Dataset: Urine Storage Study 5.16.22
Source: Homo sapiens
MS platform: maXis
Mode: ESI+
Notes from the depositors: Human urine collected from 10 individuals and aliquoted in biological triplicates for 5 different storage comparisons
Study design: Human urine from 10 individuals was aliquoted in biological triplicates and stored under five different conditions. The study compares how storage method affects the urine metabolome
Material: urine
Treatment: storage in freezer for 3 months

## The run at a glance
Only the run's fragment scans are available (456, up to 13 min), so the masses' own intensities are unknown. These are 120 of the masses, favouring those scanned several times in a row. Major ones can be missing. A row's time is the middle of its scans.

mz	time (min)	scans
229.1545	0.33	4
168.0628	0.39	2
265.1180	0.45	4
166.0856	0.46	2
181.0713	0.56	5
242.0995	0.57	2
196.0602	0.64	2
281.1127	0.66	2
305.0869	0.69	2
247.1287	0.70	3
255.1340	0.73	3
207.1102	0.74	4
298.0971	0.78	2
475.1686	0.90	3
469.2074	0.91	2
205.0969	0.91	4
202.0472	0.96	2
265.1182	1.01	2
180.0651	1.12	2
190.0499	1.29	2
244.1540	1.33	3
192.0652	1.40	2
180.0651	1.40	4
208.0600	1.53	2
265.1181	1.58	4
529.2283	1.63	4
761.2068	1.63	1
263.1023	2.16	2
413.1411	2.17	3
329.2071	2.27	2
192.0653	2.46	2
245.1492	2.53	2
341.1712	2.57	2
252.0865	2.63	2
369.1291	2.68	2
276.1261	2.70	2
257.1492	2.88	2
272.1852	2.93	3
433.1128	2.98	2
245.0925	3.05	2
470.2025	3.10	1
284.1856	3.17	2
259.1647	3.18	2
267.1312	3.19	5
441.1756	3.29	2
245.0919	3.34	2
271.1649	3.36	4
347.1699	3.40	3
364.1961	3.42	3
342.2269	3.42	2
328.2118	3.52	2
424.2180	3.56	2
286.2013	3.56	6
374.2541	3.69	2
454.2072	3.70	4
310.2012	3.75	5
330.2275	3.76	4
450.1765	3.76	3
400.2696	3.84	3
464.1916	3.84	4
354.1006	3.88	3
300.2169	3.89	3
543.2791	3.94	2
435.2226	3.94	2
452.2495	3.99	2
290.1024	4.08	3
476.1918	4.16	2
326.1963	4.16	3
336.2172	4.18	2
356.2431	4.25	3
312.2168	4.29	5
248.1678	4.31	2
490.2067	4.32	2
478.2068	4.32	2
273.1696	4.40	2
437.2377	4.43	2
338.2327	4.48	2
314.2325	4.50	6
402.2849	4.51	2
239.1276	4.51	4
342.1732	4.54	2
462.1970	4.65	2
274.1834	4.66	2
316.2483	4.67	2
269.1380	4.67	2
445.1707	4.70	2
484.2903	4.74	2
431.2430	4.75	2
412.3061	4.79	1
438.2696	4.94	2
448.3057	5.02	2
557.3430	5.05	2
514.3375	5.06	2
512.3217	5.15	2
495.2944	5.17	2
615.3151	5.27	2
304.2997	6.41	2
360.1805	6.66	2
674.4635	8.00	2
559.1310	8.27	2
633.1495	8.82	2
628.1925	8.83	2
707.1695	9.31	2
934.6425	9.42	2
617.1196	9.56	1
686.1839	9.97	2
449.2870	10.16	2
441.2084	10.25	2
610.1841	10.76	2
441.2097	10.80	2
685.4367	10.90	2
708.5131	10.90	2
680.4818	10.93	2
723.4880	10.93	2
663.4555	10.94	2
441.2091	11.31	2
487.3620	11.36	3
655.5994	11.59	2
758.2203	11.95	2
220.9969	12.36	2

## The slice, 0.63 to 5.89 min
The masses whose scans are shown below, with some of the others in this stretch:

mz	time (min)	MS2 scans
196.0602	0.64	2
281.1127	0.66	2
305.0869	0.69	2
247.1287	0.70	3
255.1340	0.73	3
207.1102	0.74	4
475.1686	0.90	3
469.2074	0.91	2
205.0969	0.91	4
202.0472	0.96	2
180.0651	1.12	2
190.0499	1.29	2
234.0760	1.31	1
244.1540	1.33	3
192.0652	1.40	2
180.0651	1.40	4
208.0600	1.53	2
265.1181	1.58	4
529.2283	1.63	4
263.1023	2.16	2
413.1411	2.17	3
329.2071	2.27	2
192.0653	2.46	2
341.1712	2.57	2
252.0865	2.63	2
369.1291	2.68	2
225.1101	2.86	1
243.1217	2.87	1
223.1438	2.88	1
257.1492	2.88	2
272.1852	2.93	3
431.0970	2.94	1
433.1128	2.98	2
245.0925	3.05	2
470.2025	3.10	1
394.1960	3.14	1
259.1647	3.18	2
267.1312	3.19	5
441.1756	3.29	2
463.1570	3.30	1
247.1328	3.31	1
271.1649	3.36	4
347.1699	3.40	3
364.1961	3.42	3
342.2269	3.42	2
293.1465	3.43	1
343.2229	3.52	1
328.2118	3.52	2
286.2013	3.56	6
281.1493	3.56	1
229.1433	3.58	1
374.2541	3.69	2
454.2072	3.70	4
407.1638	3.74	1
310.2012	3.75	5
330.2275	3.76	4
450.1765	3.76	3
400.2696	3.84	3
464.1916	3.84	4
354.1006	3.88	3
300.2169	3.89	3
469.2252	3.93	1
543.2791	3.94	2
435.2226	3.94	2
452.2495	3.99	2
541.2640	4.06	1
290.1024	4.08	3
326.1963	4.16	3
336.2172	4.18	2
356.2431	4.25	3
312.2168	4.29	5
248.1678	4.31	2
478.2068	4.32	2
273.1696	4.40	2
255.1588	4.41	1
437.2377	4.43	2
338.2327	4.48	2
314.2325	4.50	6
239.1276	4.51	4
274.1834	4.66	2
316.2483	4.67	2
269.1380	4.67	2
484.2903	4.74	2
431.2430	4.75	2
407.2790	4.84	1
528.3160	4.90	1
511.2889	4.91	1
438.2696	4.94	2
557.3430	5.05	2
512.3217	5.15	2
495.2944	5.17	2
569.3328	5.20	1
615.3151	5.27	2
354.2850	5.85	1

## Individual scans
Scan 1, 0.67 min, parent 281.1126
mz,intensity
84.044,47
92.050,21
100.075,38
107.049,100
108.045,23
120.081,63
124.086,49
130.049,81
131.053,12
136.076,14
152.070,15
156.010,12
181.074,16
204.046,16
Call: Ion C13H17N2O5+, likely [M+H]+ of C13H16N2O5; structure open. (p = 0.97). Likely class: Carboxylic acids and derivatives.
Fragment ions:
  84.044 C4H6NO+
  92.050 C6H6N+
  100.075 C5H10NO+
  107.049 C7H7O+
  108.045 C6H6NO+
  120.081 C8H10N+
  130.049 C5H8NO3+
  136.076 C8H10NO+
  152.070 C8H10NO2+
  181.074 C9H11NO3+•
Candidates for C13H16N2O5 [M+H]+, with the chance of each:
  NC(=O)CCC(NC(=O)Cc1ccc(O)cc1)C(=O)O (in silico) (0.06)
  3-hydroxyphenylacetoylglutamine, NC(=O)CCC(NC(=O)Cc1cccc(O)c1)C(=O)O (0.05)
  none of these (0.89)

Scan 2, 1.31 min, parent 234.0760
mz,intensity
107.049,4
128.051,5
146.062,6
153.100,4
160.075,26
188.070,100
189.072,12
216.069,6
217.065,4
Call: Ion C12H12NO4+, likely [M+H]+ of C12H11NO4; structure open. (p = 0.94).
Fragment ions:
  107.049 C7H7O+
  160.075 C10H10NO+ (C2H2O3 lost)
  188.070 C11H10NO2+ (CH2O2 lost)

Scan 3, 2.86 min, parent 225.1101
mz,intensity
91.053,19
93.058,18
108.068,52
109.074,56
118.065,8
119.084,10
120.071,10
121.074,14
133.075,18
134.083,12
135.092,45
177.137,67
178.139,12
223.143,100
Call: Small ions: 135.092 C8H11N2+, 118.065 C8H8N+. No formula scored well. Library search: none.

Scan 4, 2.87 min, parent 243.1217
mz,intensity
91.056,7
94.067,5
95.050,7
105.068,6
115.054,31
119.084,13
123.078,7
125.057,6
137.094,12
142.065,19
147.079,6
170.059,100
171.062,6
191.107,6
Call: Small ions: 142.065 C10H8N+. No formula scored well. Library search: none.

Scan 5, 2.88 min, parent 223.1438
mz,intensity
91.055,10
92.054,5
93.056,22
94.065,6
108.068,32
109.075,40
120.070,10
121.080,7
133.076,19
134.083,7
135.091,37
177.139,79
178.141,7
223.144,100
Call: Ion formula C12H19N2O2+; adduct and structure open. (p = 1.00). Likely class: Carboxylic acids and derivatives.
Fragment ions:
  91.055 C7H7+
  93.056 C6H7N+•
  94.065 C6H8N+
  108.068 C6H8N2+•
  109.075 C6H9N2+
  133.076 C8H9N2+ (C4H10O2 lost)
  135.091 C8H11N2+ (C4H8O2 lost)
  177.139 C11H17N2+ (CH2O2 lost)
  223.144 C12H19N2O2+ precursor

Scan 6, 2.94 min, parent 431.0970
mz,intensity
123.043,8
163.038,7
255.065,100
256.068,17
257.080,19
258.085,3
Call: Ion C21H19O10+, likely [M+H]+ of C21H18O10; structure open. (p = 0.91). Likely class: Isoflavonoids.
Fragment ions:
  123.043 C7H7O2+
  163.038 C9H7O3+
  255.065 C15H11O4+
  257.080 C15H13O4+
Candidates for C21H18O10 [M+H]+, with the chance of each:
  daidzein-7-o-glucuronide, O=C(O)C1OC(Oc2ccc3c(=O)c(-c4ccc(O)cc4)coc3c2)C(O)C(O)C1O (0.45)
  Daidzein 4'-O-glucuronide, O=C(O)C1OC(Oc2ccc(-c3coc4cc(O)ccc4c3=O)cc2)C(O)C(O)C1O (0.05)
  none of these (0.50)

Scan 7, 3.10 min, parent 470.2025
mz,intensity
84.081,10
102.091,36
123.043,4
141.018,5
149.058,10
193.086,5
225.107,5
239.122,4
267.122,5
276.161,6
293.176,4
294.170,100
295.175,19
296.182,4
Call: Best ion formula, uncertain: C22H32NO10+. (p = 0.66).
Fragment ions:
  84.081 C5H10N+
  102.091 C5H12NO+
  141.018 C6H5O4+
  193.086 C11H13O3+
  267.122 C14H19O5+
  294.170 C16H24NO4+

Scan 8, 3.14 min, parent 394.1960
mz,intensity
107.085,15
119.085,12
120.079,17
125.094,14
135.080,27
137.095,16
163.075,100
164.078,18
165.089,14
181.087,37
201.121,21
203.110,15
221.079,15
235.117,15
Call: Small ions: 119.085 C9H11+, 107.085 C8H11+. No formula scored well. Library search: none.

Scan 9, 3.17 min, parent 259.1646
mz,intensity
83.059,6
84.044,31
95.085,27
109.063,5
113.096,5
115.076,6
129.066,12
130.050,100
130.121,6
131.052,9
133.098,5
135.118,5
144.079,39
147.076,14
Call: Ion C12H23N2O4+, likely [M+H]+ of C12H22N2O4; structure open. (p = 0.85). Likely class: Carboxylic acids and derivatives. A better scan would help confirm this.
Fragment ions:
  84.044 C4H6NO+
  95.085 C7H11+
  113.096 C7H13O+
  115.076 C6H11O2+
  129.066 C5H9N2O2+
  130.050 C5H8NO3+
  130.121 C7H16NO+
  147.076 C5H11N2O3+
Candidates for C12H22N2O4 [M+H]+, with the chance of each:
  Gln-C7:0, CCCCCCC(=O)NC(CCC(N)=O)C(=O)O (0.16)
  4-methylhexanoylglutamine, CCC(C)CCC(=O)NC(CCC(N)=O)C(=O)O (0.08)
  CC(C)CCCC(=O)NC(CCC(N)=O)C(=O)O (in silico) (0.05)
  none of these (0.71)

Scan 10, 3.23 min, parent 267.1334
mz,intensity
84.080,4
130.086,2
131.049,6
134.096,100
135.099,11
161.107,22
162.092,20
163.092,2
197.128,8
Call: Best ion formula, uncertain: C13H19N2O4+. The call may need more than this one scan. (p = 0.68).
Fragment ions:
  84.080 C5H10N+
  131.049 C9H7O+
  134.096 C9H12N+
  161.107 C10H13N2+
  162.092 C10H12NO+
  197.128 C10H17N2O2+ (C3H2O2 lost)
Candidates for C13H18N2O4 [M+H]+, with the chance of each:
  COC(=O)c1cc(NC(CC(C)C)C(=O)O)ccn1 (0.12)
  COC(=O)c1ccc(NC(CC(C)C)C(=O)O)cn1 (in silico) (0.11)
  none of these (0.77)

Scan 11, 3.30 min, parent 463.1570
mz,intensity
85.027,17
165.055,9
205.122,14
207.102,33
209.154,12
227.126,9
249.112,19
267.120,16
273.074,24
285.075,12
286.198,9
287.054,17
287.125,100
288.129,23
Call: Ion C21H28NaO10+, likely [M+Na]+ of C21H28O10; structure open. (p = 0.88).
Fragment ions:
  85.027 C4H5O2+
  165.055 C9H9O3+
  205.122 C13H17O2+
  207.102 C12H15O3+
  209.154 C13H21O2+
  227.126 C10H20NaO4+
  249.112 C14H17O4+
  267.120 C12H20NaO5+
  287.125 C15H20NaO4+

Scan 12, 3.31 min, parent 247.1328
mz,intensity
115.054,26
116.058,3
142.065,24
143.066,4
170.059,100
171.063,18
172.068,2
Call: Small ions: 115.054 C9H7+. No formula scored well. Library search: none.

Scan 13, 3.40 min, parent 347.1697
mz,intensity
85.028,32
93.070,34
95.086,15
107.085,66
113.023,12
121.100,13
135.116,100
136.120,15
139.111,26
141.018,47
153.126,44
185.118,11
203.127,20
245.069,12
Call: Ion C16H27O8+, likely [M+H]+ of C16H26O8; structure open. (p = 0.83).
Fragment ions:
  85.028 C4H5O2+
  93.070 C7H9+
  95.086 C7H11+
  107.085 C8H11+
  113.023 C5H5O3+
  121.100 C9H13+
  135.116 C10H15+
  139.111 C9H15O+
  141.018 C6H5O4+
  153.126 C10H17O+
  203.127 C10H19O4+

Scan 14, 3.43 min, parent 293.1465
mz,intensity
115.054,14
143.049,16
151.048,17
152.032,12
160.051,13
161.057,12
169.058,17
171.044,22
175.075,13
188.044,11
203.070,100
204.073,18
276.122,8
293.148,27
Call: Ion C13H22N2NaO4+, likely [M+Na]+ of C13H22N2O4; structure open. (p = 0.89). Likely class: Carboxylic acids and derivatives. A better scan would help confirm this.
Fragment ions:
  115.054 C9H7+
  143.049 C10H7O+
  151.048 C5H8N2NaO2+
  152.032 C5H7NNaO3+
  160.051 C10H8O2+•
  161.057 C8H10NaO2+
  169.058 C5H10N2NaO3+
  175.075 C11H11O2+
  293.148 C13H22N2NaO4+ precursor

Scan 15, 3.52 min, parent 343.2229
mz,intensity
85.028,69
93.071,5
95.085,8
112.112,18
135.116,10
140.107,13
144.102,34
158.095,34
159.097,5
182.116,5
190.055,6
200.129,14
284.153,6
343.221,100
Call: Ion C17H31N2O5+, likely [M+H]+ of C17H30N2O5; structure open. A better scan would help confirm this. (p = 0.71).
Fragment ions:
  85.028 C4H5O2+
  95.085 C7H11+
  112.112 C7H14N+
  135.116 C10H15+
  140.107 C8H14NO+
  144.102 C7H14NO2+
  158.095 C11H12N+
  182.116 C10H16NO2+
  343.221 C17H31N2O5+ precursor
Candidates for C17H30N2O5 [M+H]+, with the chance of each:
  CCCCCC1=NOC(CC(=O)OC(CC(=O)[O-])C[N+](C)(C)C)C1 (in silico) (0.10)
  none of these (0.90)

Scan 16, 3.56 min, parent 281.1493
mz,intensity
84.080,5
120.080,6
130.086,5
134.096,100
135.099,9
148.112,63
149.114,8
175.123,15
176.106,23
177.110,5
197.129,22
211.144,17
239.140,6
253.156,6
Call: Ion C14H21N2O4+, likely [M+H]+ of C14H20N2O4; structure open. (p = 0.82).
Fragment ions:
  84.080 C5H10N+
  120.080 C8H10N+
  130.086 C6H12NO2+
  134.096 C9H12N+
  148.112 C10H14N+
  175.123 C11H15N2+
  176.106 C11H14NO+
  197.129 C10H17N2O2+ (C4H4O2 lost)
  211.144 C11H19N2O2+ (C3H2O2 lost)
Candidates for C14H20N2O4 [M+H]+, with the chance of each:
  CC(=O)NC(CCCCn1c(C)ccc1C=O)C(=O)O (in silico) (0.17)
  none of these (0.83)

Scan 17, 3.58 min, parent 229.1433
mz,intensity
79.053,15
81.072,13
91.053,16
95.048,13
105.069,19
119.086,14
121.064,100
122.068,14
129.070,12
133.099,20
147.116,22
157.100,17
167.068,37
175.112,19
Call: Ion formula C12H21O4+; adduct and structure open. Another ion of the same compound would help confirm this. (p = 0.97).
Fragment ions:
  91.053 C7H7+
  105.069 C8H9+
  119.086 C9H11+
  121.064 C8H9O+
  129.070 C10H9+
  147.116 C11H15+
  157.100 C12H13+
  175.112 C12H15O+ (3 H2O lost)

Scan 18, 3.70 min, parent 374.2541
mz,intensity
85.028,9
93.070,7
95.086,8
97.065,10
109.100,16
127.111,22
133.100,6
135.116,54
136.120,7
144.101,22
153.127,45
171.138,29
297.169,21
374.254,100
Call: Ion C19H36NO6+, likely [M+H]+ of C19H35NO6; structure open. (p = 0.79).
Fragment ions:
  85.028 C4H5O2+
  93.070 C7H9+
  97.065 C6H9O+
  109.100 C8H13+
  127.111 C8H15O+
  133.100 C10H13+
  135.116 C10H15+
  144.101 C7H14NO2+
  153.127 C10H17O+
  171.138 C10H19O2+
  297.169 C16H25O5+
  374.254 C19H36NO6+ precursor
Candidates for C19H35NO6 [M+H]+, with the chance of each:
  CCCCCC(O)C1CCC(CC(=O)OC(CC(=O)[O-])C[N+](C)(C)C)O1 (in silico) (0.12)
  none of these (0.88)

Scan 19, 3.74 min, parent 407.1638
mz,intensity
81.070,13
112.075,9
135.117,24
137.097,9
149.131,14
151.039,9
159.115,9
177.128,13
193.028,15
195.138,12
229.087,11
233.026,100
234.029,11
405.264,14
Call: Small ions: 149.131 C11H17+, 135.117 C10H15+, 112.075 C6H10NO+, 81.070 C6H9+. No formula scored well. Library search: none.

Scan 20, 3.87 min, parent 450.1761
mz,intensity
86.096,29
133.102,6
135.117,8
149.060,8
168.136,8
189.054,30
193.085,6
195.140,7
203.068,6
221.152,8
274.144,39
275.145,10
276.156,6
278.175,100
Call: Ion C22H28NO9+, likely [M+H]+ of C22H27NO9; structure open. A better scan would help confirm this. (p = 0.89).
Fragment ions:
  86.096 C5H12N+
  133.102 C10H13+
  135.117 C10H15+
  149.060 C9H9O2+
  189.054 C11H9O3+
  193.085 C11H13O3+
  221.152 C14H21O2+
  274.144 C16H20NO3+
  278.175 C16H24NO3+
Candidates for C22H27NO9 [M+H]+, with the chance of each:
  O=C(O)C1OC(Oc2cc(C=CC=CC(=O)N3CCCCC3)ccc2O)C(O)C(O)C1O (0.17)
  O=C(O)C1OC(Oc2ccc(C=CC=CC(=O)N3CCCCC3)cc2O)C(O)C(O)C1O (in silico) (0.06)
  none of these (0.77)

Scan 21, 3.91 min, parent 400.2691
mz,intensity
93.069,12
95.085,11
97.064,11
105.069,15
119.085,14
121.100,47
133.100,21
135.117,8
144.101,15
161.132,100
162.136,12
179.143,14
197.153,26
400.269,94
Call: A weak lead: CAR 14:2;O2, C21H37NO6, [M+H]+. (p = 0.58).
Fragment ions:
  93.069 C7H9+
  95.085 C7H11+
  97.064 C6H9O+
  105.069 C8H9+
  119.085 C9H11+
  121.100 C9H13+
  133.100 C10H13+
  135.117 C10H15+
  144.101 C7H14NO2+
  161.132 C12H17+
  179.143 C12H19O+
  197.153 C12H21O2+
  400.269 C21H38NO6+ precursor

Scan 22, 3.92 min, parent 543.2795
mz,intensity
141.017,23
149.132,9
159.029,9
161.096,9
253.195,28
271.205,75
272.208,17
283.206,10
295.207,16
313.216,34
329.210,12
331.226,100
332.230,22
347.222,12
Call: Ion C27H43O11+, likely [M+H]+ of C27H42O11; structure open. (p = 0.93). Likely class: Steroids and steroid derivatives.
Fragment ions:
  141.017 C6H5O4+
  149.132 C11H17+
  159.029 C6H7O5+
  161.096 C11H13O+
  253.195 C19H25+
  271.205 C19H27O+
  283.206 C20H27O+
  313.216 C21H29O2+
  329.210 C21H29O3+
  331.226 C21H31O3+
  347.222 C21H31O4+
Candidates for C27H42O11 [M+H]+, with the chance of each:
  CC12CCC(OC3OC(C(=O)O)C(O)C(O)C3O)CC1CCC1C2C(=O)CC2(C)C1CCC2(O)C(O)CO (0.23)
  Cortolone-3-glucuronide, CC12CC(OC3OC(C(=O)O)C(O)C(O)C3O)CCC1CCC1C2C(=O)CC2(C)C1CCC2(O)C(O)CO (0.13)
  CC12CCC(O)CC1CCC1C2C(O)CC2(C)C1CCC2(O)C(=O)COC1OC(C(=O)O)C(O)C(O)C1O (0.05)
  none of these (0.59)

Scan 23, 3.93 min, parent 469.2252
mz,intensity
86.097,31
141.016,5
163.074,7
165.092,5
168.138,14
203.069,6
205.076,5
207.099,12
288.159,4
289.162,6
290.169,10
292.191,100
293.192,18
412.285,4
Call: Best ion formula, uncertain: C23H34NO9+. The selected precursor is its M+1 isotope peak. (p = 0.68)

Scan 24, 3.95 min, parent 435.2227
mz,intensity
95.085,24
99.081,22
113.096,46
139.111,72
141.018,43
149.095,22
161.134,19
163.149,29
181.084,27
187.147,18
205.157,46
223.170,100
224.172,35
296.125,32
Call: Ion C20H35O10+, likely [M+H]+ of C20H34O10; structure open. (p = 0.87).
Fragment ions:
  95.085 C7H11+
  99.081 C6H11O+
  113.096 C7H13O+
  139.111 C9H15O+
  141.018 C6H5O4+
  149.095 C10H13O+
  187.147 C14H19+
  223.170 C14H23O2+

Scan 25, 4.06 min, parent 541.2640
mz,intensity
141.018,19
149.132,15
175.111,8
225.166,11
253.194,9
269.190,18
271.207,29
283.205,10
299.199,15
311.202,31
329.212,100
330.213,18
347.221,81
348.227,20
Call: [M+H]+ of C27H40O11; a weak lead is CC12CCC(OC3OC(C(=O)O)C(O)C(O)C3O)CC1CCC1C2C(=O)CC2(C)C1CCC2(O)C(=O)CO or something close to it. (p = 0.51). Likely class: Steroids and steroid derivatives.
Fragment ions:
  141.018 C6H5O4+
  149.132 C11H17+
  175.111 C12H15O+
  253.194 C19H25+
  269.190 C19H25O+
  283.205 C20H27O+
  299.199 C20H27O2+
  329.212 C21H29O3+
  347.221 C21H31O4+
Candidates for C27H40O11 [M+H]+, with the chance of each:
  CC12CCC(OC3OC(C(=O)O)C(O)C(O)C3O)CC1CCC1C2C(=O)CC2(C)C1CCC2(O)C(=O)CO (0.33)
  CC12CCC(O)CC1CCC1C2C(=O)CC2(C)C1CCC2(O)C(=O)COC1OC(C(=O)O)C(O)C(O)C1O (0.23)
  none of these (0.44)

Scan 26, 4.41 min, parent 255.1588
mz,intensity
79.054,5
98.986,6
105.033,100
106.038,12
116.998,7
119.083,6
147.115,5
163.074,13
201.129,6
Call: Best ion formula, uncertain: C14H23O4+. Another ion of the same compound would help confirm this. (p = 0.89).
Fragment ions:
  79.054 C6H7+
  105.033 C7H5O+

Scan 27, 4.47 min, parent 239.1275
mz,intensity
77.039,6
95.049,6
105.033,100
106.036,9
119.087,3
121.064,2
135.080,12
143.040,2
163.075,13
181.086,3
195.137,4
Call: Ion C13H19O4+, likely [M+H]+ of C13H18O4; structure open. (p = 0.97). Likely class: Benzene and substituted derivatives.
Fragment ions:
  77.039 C6H5+
  95.049 C6H7O+
  105.033 C7H5O+
  135.080 C9H11O+
  163.075 C10H11O2+ (C3H8O2 lost)
  195.137 C12H19O2+ (CO2 lost)
Candidates for C13H18O4 [M+H]+, with the chance of each:
  1-(2-hydroxypropoxy)propan-2-yl benzoate, CC(O)COCC(C)OC(=O)c1ccccc1 (0.12)
  3-(3-hydroxypropoxy)propyl benzoate, O=C(OCCCOCCCO)c1ccccc1 (0.09)
  2-(2-hydroxypropoxy)propyl benzoate, CC(O)COC(C)COC(=O)c1ccccc1 (0.08)
  1-(1-hydroxypropan-2-yloxy)propan-2-yl benzoate, CC(CO)OCC(C)OC(=O)c1ccccc1 (0.05)
  2-(1-hydroxypropan-2-yloxy)propyl benzoate, CC(CO)OC(C)COC(=O)c1ccccc1 (0.04)
  none of these (0.62)

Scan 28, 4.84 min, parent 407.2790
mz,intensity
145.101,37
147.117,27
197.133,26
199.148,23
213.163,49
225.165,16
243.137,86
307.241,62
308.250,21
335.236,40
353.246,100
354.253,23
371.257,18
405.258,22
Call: C24H38O5, seen as [M+H]+. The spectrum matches 3-alpha-7-beta-12-keto, CC(CCC(=O)O)C1CCC2C3C(O)CC4CC(O)CCC4(C)C3CC(=O)C12C (MSI level 2). Stereochemistry is not determined. (Steroids and steroid derivatives).
Fragment ions:
  145.101 C11H13+
  147.117 C11H15+
  197.133 C15H17+
  199.148 C15H19+
  213.163 C16H21+
  307.241 C23H31+
  335.236 C24H31O+
  353.246 C24H33O2+ (3 H2O lost)
  371.257 C24H35O3+ (2 H2O lost)

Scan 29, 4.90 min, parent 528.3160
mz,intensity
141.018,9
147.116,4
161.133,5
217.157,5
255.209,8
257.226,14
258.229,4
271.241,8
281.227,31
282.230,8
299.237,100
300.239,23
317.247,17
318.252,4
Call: Ion C27H46NO9+, likely [M+NH4]+ of C27H42O9; structure open. (p = 0.92). Likely class: Steroids and steroid derivatives.
Fragment ions:
  141.018 C6H5O4+
  217.157 C15H21O+
  255.209 C19H27+
  257.226 C19H29+
  271.241 C20H31+
  281.227 C21H29+
  299.237 C21H31O+
  317.247 C21H33O2+

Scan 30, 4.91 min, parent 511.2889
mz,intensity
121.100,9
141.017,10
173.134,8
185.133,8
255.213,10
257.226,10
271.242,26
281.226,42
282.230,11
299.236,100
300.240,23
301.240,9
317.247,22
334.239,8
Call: Appears at about the same time as scan 29, and the two masses fit one molecule, C27H42O9, as [M+NH4]+ there and [M+H]+ here. [M+H]+ of C27H42O9; a weak lead is 17alpha-hydroxypregnanolone glucuronide, CC(=O)C1(O)CCC2C3CCC4CC(OC5OC(C(=O)O)C(O)C(O)C5O)CCC4(C)C3CCC21C or something close to it. (p = 0.51). Likely class: Steroids and steroid derivatives.
Fragment ions:
  121.100 C9H13+
  141.017 C6H5O4+
  257.226 C19H29+
  271.242 C20H31+
  281.226 C21H29+
  299.236 C21H31O+
  317.247 C21H33O2+
Candidates for C27H42O9 [M+H]+, with the chance of each:
  17alpha-hydroxypregnanolone glucuronide, CC(=O)C1(O)CCC2C3CCC4CC(OC5OC(C(=O)O)C(O)C(O)C5O)CCC4(C)C3CCC21C (0.41)
  CC12CCC(O)CC1CCC1C2CCC2(C)C(C(=O)COC3OC(C(=O)O)C(O)C(O)C3O)CCC12 (0.06)
  none of these (0.53)

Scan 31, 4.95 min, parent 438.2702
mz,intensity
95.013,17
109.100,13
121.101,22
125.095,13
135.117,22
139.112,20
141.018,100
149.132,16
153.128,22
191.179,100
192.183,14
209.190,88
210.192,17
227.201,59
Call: Ion C20H40NO9+, likely [M+NH4]+ of C20H36O9; structure open. (p = 0.97). Likely class: Fatty Acyls.
Fragment ions:
  95.013 C5H3O2+
  109.100 C8H13+
  121.101 C9H13+
  125.095 C8H13O+
  135.117 C10H15+
  139.112 C9H15O+
  141.018 C6H5O4+
  149.132 C11H17+
  191.179 C14H23+
  209.190 C14H25O+
  227.201 C14H27O2+

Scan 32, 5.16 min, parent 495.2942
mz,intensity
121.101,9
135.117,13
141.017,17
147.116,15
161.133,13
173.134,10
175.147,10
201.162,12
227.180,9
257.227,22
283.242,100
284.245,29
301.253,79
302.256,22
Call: Ion C27H43O8+, likely [M+H]+ of C27H42O8; structure open. (p = 0.76). Likely class: Steroids and steroid derivatives.
Fragment ions:
  121.101 C9H13+
  135.117 C10H15+
  141.017 C6H5O4+
  147.116 C11H15+
  161.133 C12H17+
  175.147 C13H19+
  227.180 C17H23+
  257.227 C19H29+
  283.242 C21H31+
  301.253 C21H33O+
Candidates for C27H42O8 [M+H]+, with the chance of each:
  CC(=O)C1CCC2C3CCC4CC(OC5OC(C(=O)O)C(O)C(O)C5O)CCC4(C)C3CCC12C (in silico) (0.19)
  none of these (0.81)

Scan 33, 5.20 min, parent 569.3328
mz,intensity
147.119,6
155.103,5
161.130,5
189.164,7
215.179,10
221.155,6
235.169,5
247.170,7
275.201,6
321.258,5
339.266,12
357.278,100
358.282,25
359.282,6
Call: Best ion formula, uncertain: C30H49O10+. Another ion of the same compound would help confirm this. (p = 0.89).
Fragment ions:
  189.164 C14H21+
  215.179 C16H23+
  235.169 C15H23O2+
  275.201 C18H27O2+
  339.266 C24H35O+
  357.278 C24H37O2+

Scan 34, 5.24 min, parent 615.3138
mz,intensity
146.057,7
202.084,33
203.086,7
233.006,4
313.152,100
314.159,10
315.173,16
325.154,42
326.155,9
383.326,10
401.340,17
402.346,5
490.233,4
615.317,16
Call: [M+Na]+ of C33H44N4O6, probably Urobilinogen, CCC1=C(C)C(Cc2[nH]c(Cc3[nH]c(CC4NC(=O)C(C)=C4CC)c(C)c3CCC(=O)O)c(CCC(=O)O)c2C)NC1=O. (p = 0.70). Likely class: Tetrapyrroles and derivatives.
Fragment ions:
  202.084 C10H13NNaO2+
  315.173 C23H23O+
  615.317 C33H44N4NaO6+ precursor
Candidates for C33H44N4O6 [M+Na]+, with the chance of each:
  Urobilinogen, CCC1=C(C)C(Cc2[nH]c(Cc3[nH]c(CC4NC(=O)C(C)=C4CC)c(C)c3CCC(=O)O)c(CCC(=O)O)c2C)NC1=O (0.70)
  CCC1=C(C)C(Cc2[nH]c(Cc3[nH]c(CC4NC(=O)C(CC)=C4C)c(C)c3CCC(=O)O)c(CCC(=O)O)c2C)NC1=O (0.08)
  none of these (0.22)

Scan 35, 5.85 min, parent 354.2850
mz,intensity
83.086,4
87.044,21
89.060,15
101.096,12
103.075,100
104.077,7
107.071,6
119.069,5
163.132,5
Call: Ion C17H40NO6+, likely [M+NH4]+ of C17H36O6; structure open. (p = 0.90). Likely class: Organooxygen compounds.
Fragment ions:
  87.044 C4H7O2+
  89.060 C4H9O2+
  101.096 C6H13O+
  103.075 C5H11O2+
  107.071 C4H11O3+
  163.132 C8H19O3+
Candidates for C17H36O6 [M+NH4]+, with the chance of each:
  CCCCOCCOCCOCOCCOCCOCCCC (0.42)
  none of these (0.58)

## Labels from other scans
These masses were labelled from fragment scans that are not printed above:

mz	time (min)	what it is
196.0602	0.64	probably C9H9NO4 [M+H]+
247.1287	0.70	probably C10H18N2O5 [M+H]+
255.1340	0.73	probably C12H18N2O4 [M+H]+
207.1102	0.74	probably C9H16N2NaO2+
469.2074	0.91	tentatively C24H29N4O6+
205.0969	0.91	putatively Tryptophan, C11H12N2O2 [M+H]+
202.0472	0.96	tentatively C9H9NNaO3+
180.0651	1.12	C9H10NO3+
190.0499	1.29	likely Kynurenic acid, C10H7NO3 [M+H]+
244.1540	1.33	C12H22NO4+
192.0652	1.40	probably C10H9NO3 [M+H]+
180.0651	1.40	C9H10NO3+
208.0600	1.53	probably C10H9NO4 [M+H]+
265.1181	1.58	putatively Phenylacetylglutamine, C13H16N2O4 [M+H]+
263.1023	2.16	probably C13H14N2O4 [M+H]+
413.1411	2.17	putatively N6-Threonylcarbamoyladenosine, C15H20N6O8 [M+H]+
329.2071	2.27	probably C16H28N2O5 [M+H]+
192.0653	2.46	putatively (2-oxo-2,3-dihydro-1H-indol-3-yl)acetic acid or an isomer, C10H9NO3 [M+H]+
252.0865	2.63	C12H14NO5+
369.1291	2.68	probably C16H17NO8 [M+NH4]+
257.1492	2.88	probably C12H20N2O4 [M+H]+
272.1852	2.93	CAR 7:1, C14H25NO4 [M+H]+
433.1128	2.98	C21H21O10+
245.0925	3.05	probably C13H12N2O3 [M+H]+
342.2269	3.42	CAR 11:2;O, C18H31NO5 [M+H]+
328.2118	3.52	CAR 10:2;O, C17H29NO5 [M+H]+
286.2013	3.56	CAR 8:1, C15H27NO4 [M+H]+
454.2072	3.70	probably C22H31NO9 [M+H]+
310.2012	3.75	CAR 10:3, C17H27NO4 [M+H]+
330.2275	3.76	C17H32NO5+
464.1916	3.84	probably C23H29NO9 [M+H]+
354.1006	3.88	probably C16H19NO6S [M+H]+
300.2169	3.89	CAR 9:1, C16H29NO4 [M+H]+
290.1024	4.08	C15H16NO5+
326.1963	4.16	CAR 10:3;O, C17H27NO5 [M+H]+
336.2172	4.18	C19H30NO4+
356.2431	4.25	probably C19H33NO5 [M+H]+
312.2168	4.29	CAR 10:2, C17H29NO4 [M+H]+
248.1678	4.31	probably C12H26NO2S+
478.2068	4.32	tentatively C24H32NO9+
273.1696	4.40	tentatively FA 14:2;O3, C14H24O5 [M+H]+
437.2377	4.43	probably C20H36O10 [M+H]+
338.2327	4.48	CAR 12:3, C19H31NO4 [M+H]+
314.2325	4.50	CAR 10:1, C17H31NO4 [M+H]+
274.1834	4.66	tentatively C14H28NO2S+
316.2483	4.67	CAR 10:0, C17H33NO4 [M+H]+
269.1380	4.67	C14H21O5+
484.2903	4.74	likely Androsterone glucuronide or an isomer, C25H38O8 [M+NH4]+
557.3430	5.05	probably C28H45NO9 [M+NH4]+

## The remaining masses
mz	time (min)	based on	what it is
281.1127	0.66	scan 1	probably C13H16N2O5 [M+H]+
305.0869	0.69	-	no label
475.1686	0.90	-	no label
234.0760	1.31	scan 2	probably C12H11NO4 [M+H]+
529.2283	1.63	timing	probably [2M+H]+ of the molecule that gives 265.1181 (putatively Phenylacetylglutamine)
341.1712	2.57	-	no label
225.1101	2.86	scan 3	no label
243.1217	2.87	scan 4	no label
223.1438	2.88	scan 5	C12H19N2O2+
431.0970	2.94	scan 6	probably C21H18O10 [M+H]+
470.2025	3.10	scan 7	tentatively C22H32NO10+
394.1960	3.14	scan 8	no label
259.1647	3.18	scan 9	probably C12H22N2O4 [M+H]+
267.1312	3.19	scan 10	tentatively C13H19N2O4+
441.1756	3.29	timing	probably [M+H]+ of the molecule that gives 463.1570 (C21H28O10)
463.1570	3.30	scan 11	probably C21H28O10 [M+Na]+
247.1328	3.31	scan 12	no label
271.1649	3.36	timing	probably [M+H]+ of the molecule that gives 293.1465 (C13H22N2O4)
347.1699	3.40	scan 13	probably C16H26O8 [M+H]+
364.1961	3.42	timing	probably [M+NH4]+ of the molecule that gives 347.1699 (C16H26O8)
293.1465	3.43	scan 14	probably C13H22N2O4 [M+Na]+
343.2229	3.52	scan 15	probably C17H30N2O5 [M+H]+
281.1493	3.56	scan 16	probably C14H20N2O4 [M+H]+
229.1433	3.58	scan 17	probably C12H21O4+
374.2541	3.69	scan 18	probably C19H35NO6 [M+H]+
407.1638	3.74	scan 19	no label
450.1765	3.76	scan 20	probably C22H27NO9 [M+H]+
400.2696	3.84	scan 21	tentatively CAR 14:2;O2, C21H37NO6 [M+H]+
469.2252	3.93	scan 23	perhaps an isotope peak of C23H34NO9+
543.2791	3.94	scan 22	probably C27H42O11 [M+H]+
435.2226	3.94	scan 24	probably C20H34O10 [M+H]+
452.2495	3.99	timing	probably [M+NH4]+ of the molecule that gives 435.2226 (C20H34O10)
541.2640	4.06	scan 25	tentatively CC12CCC(OC3OC(C(=O)O)C(O)C(O)C3O)CC1CCC1C2C(=O)CC2(C)C1CCC2(O)C(=O)CO or an isomer, C27H40O11 [M+H]+
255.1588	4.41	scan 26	tentatively C14H23O4+
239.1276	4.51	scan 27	probably C13H18O4 [M+H]+
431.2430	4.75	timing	probably [M+H-2H2O]+ of the molecule that gives 484.2903 (likely Androsterone glucuronide or an isomer)
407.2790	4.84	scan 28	putatively 3-alpha-7-beta-12-keto, C24H38O5 [M+H]+
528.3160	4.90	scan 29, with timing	probably [M+NH4]+ of the molecule that gives 511.2889 (tentatively 17alpha-hydroxypregnanolone glucuronide or an isomer)
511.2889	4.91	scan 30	tentatively 17alpha-hydroxypregnanolone glucuronide or an isomer, C27H42O9 [M+H]+
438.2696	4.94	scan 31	probably C20H36O9 [M+NH4]+
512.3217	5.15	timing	probably [M+NH4]+ of the molecule that gives 495.2944 (C27H42O8)
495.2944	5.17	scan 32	probably C27H42O8 [M+H]+
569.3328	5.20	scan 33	tentatively C30H49O10+
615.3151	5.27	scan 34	likely Urobilinogen, C33H44N4O6 [M+Na]+
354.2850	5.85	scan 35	probably C17H36O6 [M+NH4]+

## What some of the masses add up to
- At 1.58 min, 2 masses probably come from one molecule, putatively Phenylacetylglutamine (C13H16N2O4): 265.1181 [M+H]+ and 529.2283 [2M+H]+.
- At 3.30 min, 2 masses probably come from one molecule, C21H28O10: 463.1570 [M+Na]+ and 441.1756 [M+H]+.
- At 3.40 min, 2 masses probably come from one molecule, C16H26O8: 347.1699 [M+H]+ and 364.1961 [M+NH4]+.
- At 3.43 min, 2 masses probably come from one molecule, C13H22N2O4: 293.1465 [M+Na]+ and 271.1649 [M+H]+.
- At 3.94 min, 2 masses probably come from one molecule, C20H34O10: 435.2226 [M+H]+ and 452.2495 [M+NH4]+.
- At 4.74 min, 2 masses probably come from one molecule, likely Androsterone glucuronide or an isomer (C25H38O8): 484.2903 [M+NH4]+ and 431.2430 [M+H-2H2O]+.
- At 4.91 min, 2 masses probably come from one molecule, tentatively 17alpha-hydroxypregnanolone glucuronide or an isomer (C27H42O9): 511.2889 [M+H]+ and 528.3160 [M+NH4]+.
- At 5.17 min, 2 masses probably come from one molecule, C27H42O8: 495.2944 [M+H]+ and 512.3217 [M+NH4]+.